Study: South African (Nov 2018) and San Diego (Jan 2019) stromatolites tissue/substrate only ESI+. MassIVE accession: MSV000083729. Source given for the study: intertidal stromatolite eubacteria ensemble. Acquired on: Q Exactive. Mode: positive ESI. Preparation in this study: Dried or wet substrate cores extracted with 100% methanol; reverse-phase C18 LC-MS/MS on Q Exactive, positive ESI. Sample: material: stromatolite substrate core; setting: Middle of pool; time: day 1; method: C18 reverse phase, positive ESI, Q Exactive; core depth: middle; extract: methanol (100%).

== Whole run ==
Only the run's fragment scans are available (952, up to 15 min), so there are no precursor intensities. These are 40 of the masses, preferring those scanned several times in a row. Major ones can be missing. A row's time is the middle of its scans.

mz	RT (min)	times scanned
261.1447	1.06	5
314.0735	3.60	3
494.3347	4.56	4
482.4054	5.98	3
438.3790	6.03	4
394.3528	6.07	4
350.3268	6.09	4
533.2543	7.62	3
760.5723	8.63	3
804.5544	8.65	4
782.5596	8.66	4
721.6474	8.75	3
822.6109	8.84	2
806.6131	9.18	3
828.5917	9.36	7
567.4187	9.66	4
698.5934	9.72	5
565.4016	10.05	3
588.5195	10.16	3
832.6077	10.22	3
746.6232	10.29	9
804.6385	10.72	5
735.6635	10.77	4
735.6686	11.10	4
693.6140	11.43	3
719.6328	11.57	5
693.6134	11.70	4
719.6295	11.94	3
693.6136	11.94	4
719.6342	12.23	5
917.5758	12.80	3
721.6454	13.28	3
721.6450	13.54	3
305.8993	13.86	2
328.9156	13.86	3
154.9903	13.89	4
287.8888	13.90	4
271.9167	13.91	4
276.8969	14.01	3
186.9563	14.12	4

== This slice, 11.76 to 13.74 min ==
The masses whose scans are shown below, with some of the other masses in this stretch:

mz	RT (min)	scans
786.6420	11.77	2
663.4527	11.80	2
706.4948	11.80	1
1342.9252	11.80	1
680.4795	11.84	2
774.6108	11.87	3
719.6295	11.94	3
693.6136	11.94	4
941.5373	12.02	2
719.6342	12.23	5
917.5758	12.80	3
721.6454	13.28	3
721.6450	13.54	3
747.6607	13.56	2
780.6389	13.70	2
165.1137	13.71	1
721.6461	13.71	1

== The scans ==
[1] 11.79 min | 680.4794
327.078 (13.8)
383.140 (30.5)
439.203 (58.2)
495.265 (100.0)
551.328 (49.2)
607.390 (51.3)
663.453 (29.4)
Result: Likely Tris(2,4-di-tert-butylphenyl)phosphate, CC(C)(C)c1ccc(OP(=O)(Oc2ccc(C(C)(C)C)cc2C(C)(C)C)Oc2ccc(C(C)(C)C)cc2C(C)(C)C)c(C(C)(C)C)c1 (C42H63O4P, [M+NH4]+). Estimated probability 0.84. Likely class: Organic phosphoric acids and derivatives.
Assigned peaks:
- 663.453 C42H64O4P+ (NH3 lost)
- 607.390 C38H56O4P+ (C4H11N lost)
- 551.328 C34H48O4P+
- 495.265 C30H40O4P+
- 439.203 C26H32O4P+
- 383.140 C22H24O4P+
- 327.078 C18H16O4P+
Structure candidates for C42H63O4P [M+NH4]+, most likely first:
- Tris(2,4-di-tert-butylphenyl)phosphate, CC(C)(C)c1ccc(OP(=O)(Oc2ccc(C(C)(C)C)cc2C(C)(C)C)Oc2ccc(C(C)(C)C)cc2C(C)(C)C)c(C(C)(C)C)c1, p=0.84
- something else, p=0.16

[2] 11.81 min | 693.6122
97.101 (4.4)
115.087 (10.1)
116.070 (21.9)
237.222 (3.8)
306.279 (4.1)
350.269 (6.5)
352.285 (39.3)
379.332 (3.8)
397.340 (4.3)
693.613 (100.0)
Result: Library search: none. Tentative formulas, best first: C42H81N2O5+ 0.35. Fragments with one fitting formula: 116.070 C5H10NO2+, 115.087 C5H11N2O+, 97.101 C7H13+.

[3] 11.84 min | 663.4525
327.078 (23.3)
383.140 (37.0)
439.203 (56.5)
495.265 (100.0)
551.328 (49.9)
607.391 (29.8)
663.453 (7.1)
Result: Elutes with scan 1, and together they fit one molecule, C42H63O4P, as [M+NH4]+ there and [M+H]+ here. [M+H]+, C42H63O4P, CC(C)(C)c1ccc(OP(=O)(Oc2ccc(C(C)(C)C)cc2C(C)(C)C)Oc2ccc(C(C)(C)C)cc2C(C)(C)C)c(C(C)(C)C)c1, Tris(2,4-di-tert-butylphenyl)phosphate [level 2]. Class: Organic phosphoric acids and derivatives.
Assigned peaks:
- 663.453 C42H64O4P+ precursor
- 607.391 C38H56O4P+ (C4H8 lost)
- 551.328 C34H48O4P+
- 495.265 C30H40O4P+
- 439.203 C26H32O4P+
- 383.140 C22H24O4P+

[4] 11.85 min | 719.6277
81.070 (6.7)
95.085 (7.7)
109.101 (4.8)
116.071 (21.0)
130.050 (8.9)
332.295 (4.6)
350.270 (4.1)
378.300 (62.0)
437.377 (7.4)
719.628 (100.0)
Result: Best ion formula, uncertain: C44H83N2O5+. Estimated probability 0.52.
Assigned peaks:
- 719.628 C44H83N2O5+ precursor
- 378.300 C23H40NO3+
- 350.270 C21H36NO3+
- 332.295 C22H38NO+
- 130.050 C5H8NO3+
- 116.071 C5H10NO2+
- 109.101 C8H13+
- 95.085 C7H11+
- 81.070 C6H9+

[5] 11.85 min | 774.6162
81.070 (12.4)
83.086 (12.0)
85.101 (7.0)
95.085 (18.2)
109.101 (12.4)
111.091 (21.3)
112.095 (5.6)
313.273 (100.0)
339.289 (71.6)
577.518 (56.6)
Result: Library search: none. No formula scored well. Fragments with one fitting formula: 111.091 C6H11N2+, 109.101 C8H13+, 95.085 C7H11+, 85.101 C6H13+, 83.086 C6H11+, 81.070 C6H9+.

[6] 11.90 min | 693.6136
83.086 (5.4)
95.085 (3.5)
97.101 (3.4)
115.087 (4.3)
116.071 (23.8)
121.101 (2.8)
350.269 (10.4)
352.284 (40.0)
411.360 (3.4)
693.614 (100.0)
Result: Best ion formula, uncertain: C42H81N2O5+. The call may need more than this one scan. Estimated probability 0.56.
Assigned peaks:
- 693.614 C42H81N2O5+ precursor
- 411.360 C24H47N2O3+
- 352.284 C21H38NO3+
- 350.269 C21H36NO3+
- 121.101 C9H13+
- 116.071 C5H10NO2+
- 115.087 C5H11N2O+
- 97.101 C7H13+
- 95.085 C7H11+
- 83.086 C6H11+

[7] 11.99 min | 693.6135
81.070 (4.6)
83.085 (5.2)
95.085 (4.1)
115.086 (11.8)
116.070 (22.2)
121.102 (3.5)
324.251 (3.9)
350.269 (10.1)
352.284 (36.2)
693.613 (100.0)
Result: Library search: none. Tentative formulas, best first: C42H81N2O5+ 0.50. Under C42H81N2O5+: fragment formulas: 352.284 C21H38NO3+, 350.269 C21H36NO3+, 324.251 C19H34NO3+, 121.102 C9H13+, 116.070 C5H10NO2+, 115.086 C5H11N2O+, 95.085 C7H11+, 83.085 C6H11+, 81.070 C6H9+.

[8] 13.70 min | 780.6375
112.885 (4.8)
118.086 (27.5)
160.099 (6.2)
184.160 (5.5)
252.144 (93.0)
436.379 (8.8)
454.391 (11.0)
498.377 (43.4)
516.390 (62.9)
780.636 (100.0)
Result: Best ion formula, uncertain: C46H86NO8+. Estimated probability 0.62.
Assigned peaks:
- 780.636 C46H86NO8+ precursor
- 516.390 C28H54NO7+
- 498.377 C28H52NO6+
- 454.391 C27H52NO4+
- 436.379 C27H50NO3+
- 252.144 C10H22NO6+
- 118.086 C5H12NO2+

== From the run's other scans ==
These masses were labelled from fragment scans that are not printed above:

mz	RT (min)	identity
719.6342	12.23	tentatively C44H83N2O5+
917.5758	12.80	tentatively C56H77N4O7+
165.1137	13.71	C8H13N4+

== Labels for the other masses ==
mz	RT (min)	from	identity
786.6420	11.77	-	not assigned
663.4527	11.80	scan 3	putatively Tris(2,4-di-tert-butylphenyl)phosphate, C42H63O4P [M+H]+, usually a lab contaminant
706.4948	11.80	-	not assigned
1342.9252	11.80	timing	probably [2M+NH4]+ of the molecule that gives 663.4527 (putatively Tris(2,4-di-tert-butylphenyl)phosphate), usually a lab contaminant
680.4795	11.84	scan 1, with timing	probably [M+NH4]+ of the molecule that gives 663.4527 (putatively Tris(2,4-di-tert-butylphenyl)phosphate), usually a lab contaminant
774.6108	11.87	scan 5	not assigned
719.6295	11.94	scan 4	tentatively C44H83N2O5+
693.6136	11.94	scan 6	tentatively C42H81N2O5+
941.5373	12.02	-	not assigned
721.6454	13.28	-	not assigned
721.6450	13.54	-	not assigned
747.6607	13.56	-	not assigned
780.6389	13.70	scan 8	tentatively C46H86NO8+
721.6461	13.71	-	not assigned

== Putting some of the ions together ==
- At 11.80 min, 3 masses probably come from one molecule, putatively Tris(2,4-di-tert-butylphenyl)phosphate (C42H63O4P), usually a lab contaminant: 663.4527 [M+H]+, 680.4795 [M+NH4]+ and 1342.9252 [2M+NH4]+.